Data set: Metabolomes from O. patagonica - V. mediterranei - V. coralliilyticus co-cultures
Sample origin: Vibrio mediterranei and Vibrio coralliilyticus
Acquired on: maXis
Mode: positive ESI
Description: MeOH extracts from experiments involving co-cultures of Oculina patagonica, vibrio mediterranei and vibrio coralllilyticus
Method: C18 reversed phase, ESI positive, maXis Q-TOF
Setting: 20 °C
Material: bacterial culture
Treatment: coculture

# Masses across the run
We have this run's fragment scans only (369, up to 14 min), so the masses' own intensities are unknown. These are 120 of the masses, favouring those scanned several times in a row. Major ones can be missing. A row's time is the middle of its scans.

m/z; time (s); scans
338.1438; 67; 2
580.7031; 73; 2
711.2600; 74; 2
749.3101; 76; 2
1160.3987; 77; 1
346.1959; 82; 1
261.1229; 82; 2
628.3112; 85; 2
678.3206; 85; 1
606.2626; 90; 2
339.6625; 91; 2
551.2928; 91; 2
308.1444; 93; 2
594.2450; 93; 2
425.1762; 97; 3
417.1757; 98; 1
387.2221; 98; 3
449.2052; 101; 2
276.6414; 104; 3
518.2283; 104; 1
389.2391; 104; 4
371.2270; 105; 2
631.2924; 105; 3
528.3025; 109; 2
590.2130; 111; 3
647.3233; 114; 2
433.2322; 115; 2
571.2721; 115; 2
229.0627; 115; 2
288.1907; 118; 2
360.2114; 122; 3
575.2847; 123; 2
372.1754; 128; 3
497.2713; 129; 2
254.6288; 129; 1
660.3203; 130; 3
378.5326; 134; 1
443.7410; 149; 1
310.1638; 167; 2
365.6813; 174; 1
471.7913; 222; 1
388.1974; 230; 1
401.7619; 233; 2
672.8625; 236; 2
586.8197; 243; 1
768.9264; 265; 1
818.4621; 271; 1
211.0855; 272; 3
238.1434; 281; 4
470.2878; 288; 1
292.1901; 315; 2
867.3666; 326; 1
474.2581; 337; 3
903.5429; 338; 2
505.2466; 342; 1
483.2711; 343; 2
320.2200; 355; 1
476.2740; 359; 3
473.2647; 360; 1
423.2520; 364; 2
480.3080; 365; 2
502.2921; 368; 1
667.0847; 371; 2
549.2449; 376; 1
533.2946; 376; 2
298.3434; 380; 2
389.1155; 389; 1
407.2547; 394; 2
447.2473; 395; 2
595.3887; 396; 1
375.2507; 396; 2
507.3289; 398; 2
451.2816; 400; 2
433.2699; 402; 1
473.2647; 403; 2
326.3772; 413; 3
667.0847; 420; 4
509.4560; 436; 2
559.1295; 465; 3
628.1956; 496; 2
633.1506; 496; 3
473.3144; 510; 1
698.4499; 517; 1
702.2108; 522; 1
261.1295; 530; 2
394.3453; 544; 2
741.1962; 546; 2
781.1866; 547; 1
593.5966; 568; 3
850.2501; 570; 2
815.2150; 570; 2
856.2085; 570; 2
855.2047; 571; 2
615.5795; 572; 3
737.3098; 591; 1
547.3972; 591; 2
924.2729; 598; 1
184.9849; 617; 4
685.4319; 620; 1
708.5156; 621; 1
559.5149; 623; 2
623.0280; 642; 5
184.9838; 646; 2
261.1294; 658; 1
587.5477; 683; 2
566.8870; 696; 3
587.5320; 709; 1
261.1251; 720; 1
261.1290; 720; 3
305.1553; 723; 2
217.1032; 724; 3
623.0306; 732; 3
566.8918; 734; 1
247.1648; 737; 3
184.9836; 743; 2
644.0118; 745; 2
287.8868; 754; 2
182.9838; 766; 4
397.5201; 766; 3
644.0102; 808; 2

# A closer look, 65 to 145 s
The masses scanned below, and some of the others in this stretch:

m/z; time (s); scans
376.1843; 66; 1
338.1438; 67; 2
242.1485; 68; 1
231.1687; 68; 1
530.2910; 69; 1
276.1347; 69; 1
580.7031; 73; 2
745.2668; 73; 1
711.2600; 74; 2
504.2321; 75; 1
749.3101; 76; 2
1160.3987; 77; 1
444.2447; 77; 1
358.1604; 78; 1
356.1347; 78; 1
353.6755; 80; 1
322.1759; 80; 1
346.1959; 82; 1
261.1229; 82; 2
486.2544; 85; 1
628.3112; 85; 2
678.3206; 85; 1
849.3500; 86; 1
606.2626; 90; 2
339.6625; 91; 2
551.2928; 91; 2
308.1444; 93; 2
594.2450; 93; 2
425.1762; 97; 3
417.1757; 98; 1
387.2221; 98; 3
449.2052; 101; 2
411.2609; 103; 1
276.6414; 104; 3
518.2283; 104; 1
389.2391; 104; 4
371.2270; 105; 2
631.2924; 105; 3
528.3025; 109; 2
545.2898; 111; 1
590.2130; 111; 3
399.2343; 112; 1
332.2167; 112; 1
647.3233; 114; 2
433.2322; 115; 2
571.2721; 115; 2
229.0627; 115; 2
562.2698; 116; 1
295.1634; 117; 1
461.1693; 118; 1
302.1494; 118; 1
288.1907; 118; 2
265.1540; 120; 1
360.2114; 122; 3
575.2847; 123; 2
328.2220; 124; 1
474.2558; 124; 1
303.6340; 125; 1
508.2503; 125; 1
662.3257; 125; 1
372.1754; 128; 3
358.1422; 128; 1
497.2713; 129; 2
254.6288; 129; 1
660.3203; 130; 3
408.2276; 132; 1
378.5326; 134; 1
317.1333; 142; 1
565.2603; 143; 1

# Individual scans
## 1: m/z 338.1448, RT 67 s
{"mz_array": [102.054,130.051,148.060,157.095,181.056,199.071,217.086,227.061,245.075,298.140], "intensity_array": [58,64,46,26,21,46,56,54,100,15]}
Fragments with one fitting formula: 102.054 C4H8NO2+.

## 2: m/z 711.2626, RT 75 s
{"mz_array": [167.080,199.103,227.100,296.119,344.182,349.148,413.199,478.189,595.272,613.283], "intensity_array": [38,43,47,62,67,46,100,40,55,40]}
Neutral losses: H3PO4 to 613.283.

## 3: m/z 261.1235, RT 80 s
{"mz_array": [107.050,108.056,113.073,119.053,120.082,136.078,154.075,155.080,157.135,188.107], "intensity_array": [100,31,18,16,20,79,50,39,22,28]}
[M+H]+ of C14H16N2O3; a weak lead is cyclo(tyrosyl-prolyl), O=C1NC(Cc2ccc(O)cc2)C(=O)N2CCCC12 or something close to it. Estimated probability 0.57.
Peaks: 107.050 C7H7O+; 155.080 C7H11N2O2+; 188.107 C12H14NO+ (loss of C2H3NO2)

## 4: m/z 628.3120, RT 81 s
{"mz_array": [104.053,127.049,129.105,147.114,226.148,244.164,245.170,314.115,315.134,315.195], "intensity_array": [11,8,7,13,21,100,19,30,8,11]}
Ion C27H46N7O8S+, likely [M+H]+ of C27H45N7O8S; structure open. This scan alone may not settle the call. Estimated probability 0.89.
Peaks: 104.053 C4H10NS+; 147.114 C6H15N2O2+
Candidates for C27H45N7O8S [M+H]+, with the chance of each: CSCCC(NC(=O)C(C)NC(=O)C1CCC(=O)N1)C(=O)NC(C)C(=O)N1CCCC1C(=O)NC(CCCCN)C(=O)O (in silico), p=0.16; something else, p=0.84

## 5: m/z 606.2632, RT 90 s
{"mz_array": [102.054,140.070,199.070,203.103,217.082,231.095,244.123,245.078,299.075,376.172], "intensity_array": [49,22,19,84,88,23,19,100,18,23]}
Ion C24H40N5O13+, likely [M+H]+ of C24H39N5O13; structure open. This scan alone may not settle the call. Estimated probability 0.89.
Peaks: 140.070 C7H10NO2+; 203.103 C8H15N2O4+; 217.082 C8H13N2O5+; 231.095 C4H15N4O7+; 245.078 C9H13N2O6+; 376.172 C15H26N3O8+

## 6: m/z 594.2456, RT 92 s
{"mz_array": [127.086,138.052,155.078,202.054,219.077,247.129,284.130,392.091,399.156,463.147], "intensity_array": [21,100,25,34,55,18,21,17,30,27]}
Ion C23H40N5O11S+, likely [M+H]+ of C23H39N5O11S; structure open. This scan alone may not settle the call. Estimated probability 0.87.
Peaks: 127.086 C6H11N2O+; 202.054 C8H12NO3S+; 219.077 C11H11N2O3+; 247.129 C10H19N2O5+; 392.091 C12H18N5O8S+; 463.147 C17H27N4O9S+

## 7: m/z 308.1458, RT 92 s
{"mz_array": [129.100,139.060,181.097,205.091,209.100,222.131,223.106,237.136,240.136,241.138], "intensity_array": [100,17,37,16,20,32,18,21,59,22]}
Not annotated.

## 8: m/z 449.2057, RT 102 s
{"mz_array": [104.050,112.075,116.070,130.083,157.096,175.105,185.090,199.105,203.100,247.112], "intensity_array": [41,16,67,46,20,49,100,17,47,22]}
[M+H]+ of C18H32N4O7S; a weak lead is CSCCC(NC(=O)C(NC(=O)C(N)C(C)O)C(C)O)C(=O)N1CCCC1C(=O)O or something close to it. This scan alone may not settle the call. Estimated probability 0.54.
Peaks: 104.050 C7H6N+; 112.075 C6H10NO+; 157.096 C7H13N2O2+; 199.105 C4H15N4O5+; 247.112 C10H19N2O3S+

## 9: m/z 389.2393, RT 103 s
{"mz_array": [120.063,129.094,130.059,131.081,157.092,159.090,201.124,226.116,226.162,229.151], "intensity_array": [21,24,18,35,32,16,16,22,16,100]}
Unknown.

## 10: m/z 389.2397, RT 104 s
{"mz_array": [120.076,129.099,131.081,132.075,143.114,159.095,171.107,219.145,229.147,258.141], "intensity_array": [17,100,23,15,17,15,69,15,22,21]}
Ion formula probably C17H33N4O6+. This ion alone may not settle the call.

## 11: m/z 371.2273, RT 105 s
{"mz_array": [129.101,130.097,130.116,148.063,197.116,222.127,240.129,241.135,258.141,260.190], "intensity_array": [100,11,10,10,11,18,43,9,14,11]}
Composition C17H31N4O5+; not identified further. This scan alone may not settle the call. Estimated probability 0.92.
Peaks: 129.101 C6H13N2O+; 130.097 C5H12N3O+; 222.127 C16H16N+; 241.135 C15H17N2O+

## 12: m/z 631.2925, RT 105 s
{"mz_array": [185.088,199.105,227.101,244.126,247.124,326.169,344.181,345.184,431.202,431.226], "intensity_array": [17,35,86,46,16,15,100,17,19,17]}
Ion C26H43N6O12+, likely [M+H]+ of C26H42N6O12; structure open. This scan alone may not settle the call. Estimated probability 0.92.
Peaks: 199.105 C4H15N4O5+; 244.126 C5H18N5O6+; 247.124 C17H15N2+; 344.181 C15H26N3O6+

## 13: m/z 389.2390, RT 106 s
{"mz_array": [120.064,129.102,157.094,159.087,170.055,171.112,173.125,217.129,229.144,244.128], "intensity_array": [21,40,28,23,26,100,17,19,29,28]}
Fragments with one fitting formula: 170.055 C6H8N3O3+.

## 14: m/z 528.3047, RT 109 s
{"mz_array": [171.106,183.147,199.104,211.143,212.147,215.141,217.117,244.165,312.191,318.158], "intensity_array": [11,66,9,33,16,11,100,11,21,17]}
Ion C24H42N5O8+, likely [M+H]+ of C24H41N5O8; structure open. This scan alone may not settle the call. Estimated probability 0.93.
Peaks: 199.104 C4H15N4O5+; 215.141 C10H19N2O3+; 244.165 C11H22N3O3+; 312.191 C15H26N3O4+
Candidates for C24H41N5O8 [M+H]+, with the chance of each: CC(C)CC(NC(=O)C1CCCN1)C(=O)NC(C(=O)N1CCCC1C(=O)NC(C(=O)O)C(C)O)C(C)O (in silico), p=0.11; CCC(C)C(NC(=O)C1CCCN1)C(=O)NC(C(=O)N1CCCC1C(=O)NC(C(=O)O)C(C)O)C(C)O (in silico), p=0.04; something else, p=0.85

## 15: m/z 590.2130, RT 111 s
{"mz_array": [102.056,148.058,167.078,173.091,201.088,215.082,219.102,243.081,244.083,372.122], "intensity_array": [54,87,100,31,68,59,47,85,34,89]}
Ion C23H36N5O11S+, likely [M+H]+ of C23H35N5O11S; structure open. Estimated probability 0.91. Likely class: Polypeptides. This scan alone may not settle the call.
Peaks: 102.056 C4H8NO2+; 201.088 C8H13N2O4+; 219.102 C13H15O3+
Candidates for C23H35N5O11S [M+H]+, with the chance of each: CSCCC(NC(=O)C1CCC(=O)N1)C(=O)NC(CCC(=O)O)C(=O)NC(C)C(=O)NC(CCC(=O)O)C(=O)O (in silico), p=0.21; something else, p=0.79

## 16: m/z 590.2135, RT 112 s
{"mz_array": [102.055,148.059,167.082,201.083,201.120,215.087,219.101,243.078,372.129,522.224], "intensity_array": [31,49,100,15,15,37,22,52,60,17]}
Ion C23H36N5O11S+, likely [M+H]+ of C23H35N5O11S; structure open. This scan alone may not settle the call. Estimated probability 0.89.
Peaks: 102.055 C4H8NO2+; 167.082 C8H11N2O2+; 219.101 C13H15O3+
Candidates for C23H35N5O11S [M+H]+, with the chance of each: CSCCC(NC(=O)C1CCC(=O)N1)C(=O)NC(CCC(=O)O)C(=O)NC(C)C(=O)NC(CCC(=O)O)C(=O)O (in silico), p=0.18; something else, p=0.82

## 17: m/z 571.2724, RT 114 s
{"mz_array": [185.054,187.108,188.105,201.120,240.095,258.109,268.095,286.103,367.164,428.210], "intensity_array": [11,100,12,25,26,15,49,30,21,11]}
Ion formula probably C24H39N6O10+. This scan alone may not settle the call. Estimated probability 0.77.
Peaks: 187.108 C8H15N2O3+; 240.095 C5H14N5O6+; 258.109 C10H16N3O5+; 286.103 C11H16N3O6+

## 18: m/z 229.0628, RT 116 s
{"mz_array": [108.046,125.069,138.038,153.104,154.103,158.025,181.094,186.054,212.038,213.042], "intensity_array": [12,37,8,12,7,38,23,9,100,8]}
Composition C9H13N2O3S+; not identified further. This scan alone may not settle the call. Much of the strong signal is not assigned to this ion.

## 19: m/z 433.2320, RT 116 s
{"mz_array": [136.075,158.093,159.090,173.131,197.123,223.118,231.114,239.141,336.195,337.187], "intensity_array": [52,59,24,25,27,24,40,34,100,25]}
Not annotated.

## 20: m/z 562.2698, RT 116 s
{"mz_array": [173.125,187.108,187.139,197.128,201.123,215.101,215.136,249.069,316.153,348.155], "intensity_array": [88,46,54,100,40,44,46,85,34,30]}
Ion C23H40N5O11+, likely [M+H]+ of C23H39N5O11; structure open. This scan alone may not settle the call. Estimated probability 0.93.
Peaks: 187.108 C8H15N2O3+; 197.128 C10H17N2O2+; 201.123 C9H17N2O3+; 316.153 C13H22N3O6+; 348.155 C12H22N5O7+

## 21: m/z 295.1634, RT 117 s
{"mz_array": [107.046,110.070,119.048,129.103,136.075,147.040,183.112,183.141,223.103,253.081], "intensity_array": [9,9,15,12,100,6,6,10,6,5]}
Ion C15H23N2O4+, likely [M+H]+ of C15H22N2O4; structure open. Estimated probability 0.83.
Peaks: 107.046 C2H7N2O3+; 119.048 C8H7O+; 129.103 C6H13N2O+; 136.075 C8H10NO+; 147.040 C4H7N2O4+; 183.112 C9H15N2O2+

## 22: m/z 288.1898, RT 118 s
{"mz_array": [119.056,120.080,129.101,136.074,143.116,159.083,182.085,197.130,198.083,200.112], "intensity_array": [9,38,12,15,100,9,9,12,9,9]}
Ion formula probably C13H26N3O4+. This scan alone may not settle the call.

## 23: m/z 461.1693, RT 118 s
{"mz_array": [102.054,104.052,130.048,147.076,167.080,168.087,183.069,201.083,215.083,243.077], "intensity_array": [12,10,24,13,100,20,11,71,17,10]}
Ion formula probably C18H29N4O8S+. This scan alone may not settle the call. Estimated probability 0.81.
Peaks: 102.054 C4H8NO2+; 104.052 C4H10NS+; 147.076 C5H11N2O3+; 168.087 C5H14NO5+

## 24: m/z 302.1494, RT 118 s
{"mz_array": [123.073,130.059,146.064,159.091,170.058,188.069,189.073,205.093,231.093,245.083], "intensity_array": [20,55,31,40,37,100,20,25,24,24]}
Ion formula probably C16H20N3O3+. This scan alone may not settle the call. Much of the strong signal is not assigned to this ion.

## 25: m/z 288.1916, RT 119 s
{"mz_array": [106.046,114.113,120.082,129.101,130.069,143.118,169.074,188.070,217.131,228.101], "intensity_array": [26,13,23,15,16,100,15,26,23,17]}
Ion C13H26N3O4+, likely [M+H]+ of C13H25N3O4; structure open. This scan alone may not settle the call. Estimated probability 0.78.
Peaks: 120.082 C8H10N+; 143.118 C7H15N2O+
Candidates for C13H25N3O4 [M+H]+, with the chance of each: Val-Ala-Val, CC(NC(=O)C(N)C(C)C)C(=O)NC(C(=O)O)C(C)C, p=0.08; Gly-Ile-Val, CCC(C)C(NC(=O)CN)C(=O)NC(C(=O)O)C(C)C, p=0.05; Gly-Leu-Val, CC(C)CC(NC(=O)CN)C(=O)NC(C(=O)O)C(C)C, p=0.03; something else, p=0.84

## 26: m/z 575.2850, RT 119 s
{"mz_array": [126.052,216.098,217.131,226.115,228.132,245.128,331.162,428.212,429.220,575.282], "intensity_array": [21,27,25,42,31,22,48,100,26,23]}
[M+H]+ of C27H38N6O8; a weak lead is NC(=O)CCC(NC(=O)C1CCCN1C(=O)C1CCCN1C(=O)C(N)Cc1ccccc1)C(=O)NC(CO)C(=O)O or something close to it. This scan alone may not settle the call. Estimated probability 0.66.
Peaks: 216.098 C8H14N3O4+; 226.115 C5H16N5O5+; 228.132 C5H18N5O5+; 245.128 C14H17N2O2+; 331.162 C13H23N4O6+; 429.220 C20H33N2O8+; 575.282 C27H39N6O8+ precursor

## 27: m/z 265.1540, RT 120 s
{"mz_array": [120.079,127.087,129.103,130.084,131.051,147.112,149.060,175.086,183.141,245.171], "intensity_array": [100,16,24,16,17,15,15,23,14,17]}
Ion C14H21N2O3+, likely [M+H]+ of C14H20N2O3; structure open. Estimated probability 0.75. Likely class: Carboxylic acids and derivatives.
Peaks: 127.087 C6H11N2O+; 129.103 C6H13N2O+; 147.112 C6H15N2O2+; 149.060 C9H9O2+; 175.086 C10H11N2O+ (loss of C4H10O2)
Candidates for C14H20N2O3 [M+H]+, with the chance of each: 2-(5-aminopentanoylamino)-3-phenylpropanoic acid, NCCCCC(=O)NC(Cc1ccccc1)C(=O)O, p=0.19; Phenamide, CC(C)(N)CC(=O)NC(Cc1ccccc1)C(=O)O, p=0.04; something else, p=0.77

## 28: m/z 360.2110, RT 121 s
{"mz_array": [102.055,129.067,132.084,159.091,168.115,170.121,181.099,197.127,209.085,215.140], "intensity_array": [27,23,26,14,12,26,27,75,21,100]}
Ion formula probably C16H30N3O6+. This scan alone may not settle the call. Estimated probability 0.72.
Peaks: 102.055 C4H8NO2+; 129.067 C5H9N2O2+; 159.091 C10H11N2+; 181.099 C9H13N2O2+; 197.127 C10H17N2O2+; 215.140 C10H19N2O3+
Candidates for C16H29N3O6 [M+H]+, with the chance of each: Glu-Ile-Val, CCC(C)C(NC(=O)C(N)CCC(=O)O)C(=O)NC(C(=O)O)C(C)C, p=0.09; Leu-Glu-Val, CC(C)CC(N)C(=O)NC(CCC(=O)O)C(=O)NC(C(=O)O)C(C)C, p=0.03; Ile-Glu-Val, CCC(C)C(N)C(=O)NC(CCC(=O)O)C(=O)NC(C(=O)O)C(C)C, p=0.03; something else, p=0.85

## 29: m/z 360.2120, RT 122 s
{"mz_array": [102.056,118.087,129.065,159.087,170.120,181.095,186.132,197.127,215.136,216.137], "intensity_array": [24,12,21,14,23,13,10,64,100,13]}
Ion formula probably C16H30N3O6+. This scan alone may not settle the call.

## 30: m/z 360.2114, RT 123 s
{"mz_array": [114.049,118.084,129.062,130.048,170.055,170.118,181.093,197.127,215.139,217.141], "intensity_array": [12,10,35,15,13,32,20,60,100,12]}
Ion formula probably C16H30N3O6+. This scan alone may not settle the call. Estimated probability 0.72.
Peaks: 170.055 C6H8N3O3+; 170.118 C9H16NO2+; 197.127 C10H17N2O2+; 215.139 C10H19N2O3+
Candidates for C16H29N3O6 [M+H]+, with the chance of each: Glu-Ile-Val, CCC(C)C(NC(=O)C(N)CCC(=O)O)C(=O)NC(C(=O)O)C(C)C, p=0.09; Leu-Glu-Val, CC(C)CC(N)C(=O)NC(CCC(=O)O)C(=O)NC(C(=O)O)C(C)C, p=0.03; Ile-Glu-Val, CCC(C)C(N)C(=O)NC(CCC(=O)O)C(=O)NC(C(=O)O)C(C)C, p=0.03; something else, p=0.85

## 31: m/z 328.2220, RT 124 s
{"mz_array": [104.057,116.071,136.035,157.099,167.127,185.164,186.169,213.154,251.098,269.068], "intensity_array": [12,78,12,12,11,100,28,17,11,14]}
Ion C16H30N3O4+, likely [M+H]+ of C16H29N3O4; structure open. Estimated probability 0.82.
Peaks: 116.071 C5H10NO2+; 185.164 C10H21N2O+
Candidates for C16H29N3O4 [M+H]+, with the chance of each: Ile-Val-Pro, CCC(C)C(N)C(=O)NC(C(=O)N1CCCC1C(=O)O)C(C)C, p=0.20; Val-Ile-Pro, CCC(C)C(NC(=O)C(N)C(C)C)C(=O)N1CCCC1C(=O)O, p=0.12; Leu-Val-Pro, CC(C)CC(N)C(=O)NC(C(=O)N1CCCC1C(=O)O)C(C)C, p=0.10; Val-Leu-Pro, CC(C)CC(NC(=O)C(N)C(C)C)C(=O)N1CCCC1C(=O)O, p=0.05; something else, p=0.53

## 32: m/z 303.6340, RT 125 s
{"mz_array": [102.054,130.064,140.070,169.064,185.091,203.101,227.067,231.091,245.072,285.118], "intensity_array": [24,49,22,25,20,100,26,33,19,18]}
Fragments with one fitting formula: 102.054 C4H8NO2+.

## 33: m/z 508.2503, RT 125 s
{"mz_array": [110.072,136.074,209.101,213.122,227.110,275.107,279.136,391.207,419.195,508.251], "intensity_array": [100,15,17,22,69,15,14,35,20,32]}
Ion C22H34N7O7+, likely [M+H]+ of C22H33N7O7; structure open. This scan alone may not settle the call. Estimated probability 0.89.
Peaks: 110.072 C5H8N3+; 391.207 C18H27N6O4+; 419.195 C20H27N4O6+ (loss of C2H7N3O); 508.251 C22H34N7O7+ precursor
Candidates for C22H33N7O7 [M+H]+, with the chance of each: CCC(C)C(NC(=O)CNC(=O)C1CCC(=O)N1)C(=O)NC(Cc1cnc[nH]1)C(=O)NC(C)C(=O)O (in silico), p=0.17; something else, p=0.83

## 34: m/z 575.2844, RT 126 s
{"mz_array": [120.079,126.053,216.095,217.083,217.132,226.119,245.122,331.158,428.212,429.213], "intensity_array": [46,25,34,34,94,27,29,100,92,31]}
[M+H]+ of C27H38N6O8; a weak lead is NC(=O)CCC(NC(=O)C1CCCN1C(=O)C1CCCN1C(=O)C(N)Cc1ccccc1)C(=O)NC(CO)C(=O)O or something close to it. Estimated probability 0.67. Likely class: Polypeptides.
Peaks: 226.119 C10H16N3O3+; 331.158 C8H23N6O8+

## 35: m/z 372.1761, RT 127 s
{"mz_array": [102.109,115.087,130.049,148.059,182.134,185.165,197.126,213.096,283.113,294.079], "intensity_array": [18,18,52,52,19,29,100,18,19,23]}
Ion formula probably C16H26N3O7+. Estimated probability 0.58.
Peaks: 115.087 C5H11N2O+; 130.049 C5H8NO3+; 148.059 C5H10NO4+; 185.165 C10H21N2O+

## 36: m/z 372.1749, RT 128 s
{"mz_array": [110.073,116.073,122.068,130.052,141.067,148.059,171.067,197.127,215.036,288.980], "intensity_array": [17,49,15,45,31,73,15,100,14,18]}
Composition C16H26N3O7+; not identified further. This scan alone may not settle the call.

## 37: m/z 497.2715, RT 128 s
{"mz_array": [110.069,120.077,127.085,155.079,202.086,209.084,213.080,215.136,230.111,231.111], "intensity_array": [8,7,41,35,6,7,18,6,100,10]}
Ion formula probably C22H37N6O7+. Estimated probability 0.58.
Peaks: 120.077 C3H10N3O2+; 202.086 C12H12NO2+
Candidates for C22H36N6O7 [M+H]+, with the chance of each: CCC(C)C(NC(=O)C1CCCN1C(=O)CN)C(=O)N1CCCC1C(=O)NC(CC(N)=O)C(=O)O, p=0.37; something else, p=0.63

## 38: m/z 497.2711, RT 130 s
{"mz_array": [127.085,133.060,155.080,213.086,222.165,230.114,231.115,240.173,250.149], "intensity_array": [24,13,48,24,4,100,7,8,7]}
[M+H]+ of C22H36N6O7; a weak lead is CCC(C)C(NC(=O)C1CCCN1C(=O)CN)C(=O)N1CCCC1C(=O)NC(CC(N)=O)C(=O)O or something close to it. Estimated probability 0.52.
Peaks: 230.114 C9H16N3O4+; 231.115 C13H15N2O2+; 240.173 C17H22N+; 250.149 C8H20N5O4+

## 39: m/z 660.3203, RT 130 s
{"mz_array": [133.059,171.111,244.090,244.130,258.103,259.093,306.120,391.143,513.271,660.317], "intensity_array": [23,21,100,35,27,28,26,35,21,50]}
Ion C27H46N7O12+, likely [M+H]+ of C27H45N7O12; structure open. Estimated probability 0.80.

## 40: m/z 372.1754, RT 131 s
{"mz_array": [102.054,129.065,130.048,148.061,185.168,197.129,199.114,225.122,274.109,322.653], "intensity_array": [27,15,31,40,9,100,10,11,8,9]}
Ion C16H26N3O7+, likely [M+H]+ of C16H25N3O7; structure open. This scan alone may not settle the call. Estimated probability 0.83.
Peaks: 129.065 C5H9N2O2+; 148.061 C5H10NO4+; 197.129 C10H17N2O2+; 225.122 C11H17N2O3+; 274.109 C15H16NO4+
Candidates for C16H25N3O7 [M+H]+, with the chance of each: CC(C)CC(NC(=O)C1CCC(=O)N1)C(=O)NC(CCC(=O)O)C(=O)O (in silico), p=0.10; CCC(C)C(NC(=O)C1CCC(=O)N1)C(=O)NC(CCC(=O)O)C(=O)O (in silico), p=0.03; something else, p=0.87

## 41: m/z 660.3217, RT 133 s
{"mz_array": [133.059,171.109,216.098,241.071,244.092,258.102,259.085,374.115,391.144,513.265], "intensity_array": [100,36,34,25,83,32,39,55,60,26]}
Ion C27H46N7O12+, likely [M+H]+ of C27H45N7O12; structure open. This scan alone may not settle the call. Estimated probability 0.78.
Peaks: 258.102 C17H12N3+; 374.115 C9H20N5O11+

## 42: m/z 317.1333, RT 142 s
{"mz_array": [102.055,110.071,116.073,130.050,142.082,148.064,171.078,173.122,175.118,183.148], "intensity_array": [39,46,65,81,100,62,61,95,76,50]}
Ion formula probably C13H21N2O7+. This spectrum alone may not be enough to confirm it. Much of the strong signal is not assigned to this ion.

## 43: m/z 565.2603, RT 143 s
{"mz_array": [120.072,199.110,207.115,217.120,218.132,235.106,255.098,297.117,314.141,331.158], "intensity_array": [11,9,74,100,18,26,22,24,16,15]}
Ion C25H37N6O9+, likely [M+H]+ of C25H36N6O9; structure open. Estimated probability 0.89. Likely class: Polypeptides. This scan alone may not settle the call.
Peaks: 207.115 C11H15N2O2+; 314.141 C18H20NO4+; 331.158 C8H23N6O8+
Candidates for C25H36N6O9 [M+H]+, with the chance of each: CC(O)C(NC(=O)C1CCCN1C(=O)C(CC(N)=O)NC(=O)C(Cc1ccccc1)NC(=O)C(N)CO)C(=O)O (in silico), p=0.16; something else, p=0.84

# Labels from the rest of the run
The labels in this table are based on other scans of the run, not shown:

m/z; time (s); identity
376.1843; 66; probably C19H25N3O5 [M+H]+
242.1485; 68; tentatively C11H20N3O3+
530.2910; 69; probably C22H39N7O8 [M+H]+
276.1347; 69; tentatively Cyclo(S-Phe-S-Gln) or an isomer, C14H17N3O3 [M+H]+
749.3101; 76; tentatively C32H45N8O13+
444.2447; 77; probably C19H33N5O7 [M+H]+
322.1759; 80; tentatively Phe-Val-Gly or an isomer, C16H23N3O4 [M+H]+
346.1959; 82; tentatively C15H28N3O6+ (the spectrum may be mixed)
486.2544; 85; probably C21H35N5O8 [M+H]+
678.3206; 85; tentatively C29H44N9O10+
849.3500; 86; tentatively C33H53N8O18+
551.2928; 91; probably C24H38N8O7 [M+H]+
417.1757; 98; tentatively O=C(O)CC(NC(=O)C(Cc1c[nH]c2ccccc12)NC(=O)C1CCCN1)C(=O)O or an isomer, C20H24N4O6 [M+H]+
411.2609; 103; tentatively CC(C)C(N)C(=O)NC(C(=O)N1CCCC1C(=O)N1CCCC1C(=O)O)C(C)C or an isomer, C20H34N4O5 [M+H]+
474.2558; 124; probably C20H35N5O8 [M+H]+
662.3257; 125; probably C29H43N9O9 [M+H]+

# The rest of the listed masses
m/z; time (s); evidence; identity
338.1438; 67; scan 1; unknown
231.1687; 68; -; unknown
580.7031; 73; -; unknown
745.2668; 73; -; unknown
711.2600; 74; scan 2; unknown
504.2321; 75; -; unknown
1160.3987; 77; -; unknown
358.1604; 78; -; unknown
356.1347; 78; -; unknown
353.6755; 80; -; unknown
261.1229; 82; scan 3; tentatively cyclo(tyrosyl-prolyl) or an isomer, C14H16N2O3 [M+H]+
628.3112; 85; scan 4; probably C27H45N7O8S [M+H]+
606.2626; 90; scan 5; probably C24H39N5O13 [M+H]+
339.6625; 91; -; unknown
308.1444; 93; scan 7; unknown
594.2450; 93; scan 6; probably C23H39N5O11S [M+H]+
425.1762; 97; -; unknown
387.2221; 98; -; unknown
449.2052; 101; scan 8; tentatively CSCCC(NC(=O)C(NC(=O)C(N)C(C)O)C(C)O)C(=O)N1CCCC1C(=O)O or an isomer, C18H32N4O7S [M+H]+
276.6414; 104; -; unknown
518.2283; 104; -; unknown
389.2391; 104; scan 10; tentatively C17H33N4O6+
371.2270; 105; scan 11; probably C17H31N4O5+
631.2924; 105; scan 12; probably C26H42N6O12 [M+H]+
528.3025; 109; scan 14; probably C24H41N5O8 [M+H]+
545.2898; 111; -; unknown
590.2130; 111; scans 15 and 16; probably C23H35N5O11S [M+H]+
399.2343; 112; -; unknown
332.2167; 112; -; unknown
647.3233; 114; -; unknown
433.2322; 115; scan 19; unknown
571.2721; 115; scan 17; tentatively C24H39N6O10+
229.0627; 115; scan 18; probably C9H13N2O3S+ (the spectrum may be mixed)
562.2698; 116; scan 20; probably C23H39N5O11 [M+H]+
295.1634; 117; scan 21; probably C15H22N2O4 [M+H]+
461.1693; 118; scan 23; tentatively C18H29N4O8S+
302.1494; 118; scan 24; tentatively C16H20N3O3+ (the spectrum may be mixed)
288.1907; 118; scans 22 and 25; probably C13H25N3O4 [M+H]+
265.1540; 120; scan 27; probably C14H20N2O3 [M+H]+
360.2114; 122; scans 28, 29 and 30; tentatively C16H30N3O6+
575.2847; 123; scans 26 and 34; tentatively NC(=O)CCC(NC(=O)C1CCCN1C(=O)C1CCCN1C(=O)C(N)Cc1ccccc1)C(=O)NC(CO)C(=O)O or an isomer, C27H38N6O8 [M+H]+
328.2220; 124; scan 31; probably C16H29N3O4 [M+H]+
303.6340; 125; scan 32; unknown
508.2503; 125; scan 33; probably C22H33N7O7 [M+H]+
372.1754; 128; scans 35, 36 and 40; probably C16H25N3O7 [M+H]+
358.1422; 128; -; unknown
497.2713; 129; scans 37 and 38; tentatively CCC(C)C(NC(=O)C1CCCN1C(=O)CN)C(=O)N1CCCC1C(=O)NC(CC(N)=O)C(=O)O or an isomer, C22H36N6O7 [M+H]+
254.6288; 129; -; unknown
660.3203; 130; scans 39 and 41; probably C27H45N7O12 [M+H]+
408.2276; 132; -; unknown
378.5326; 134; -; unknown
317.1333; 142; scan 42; tentatively C13H21N2O7+ (the spectrum may be mixed)
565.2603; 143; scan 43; probably C25H36N6O9 [M+H]+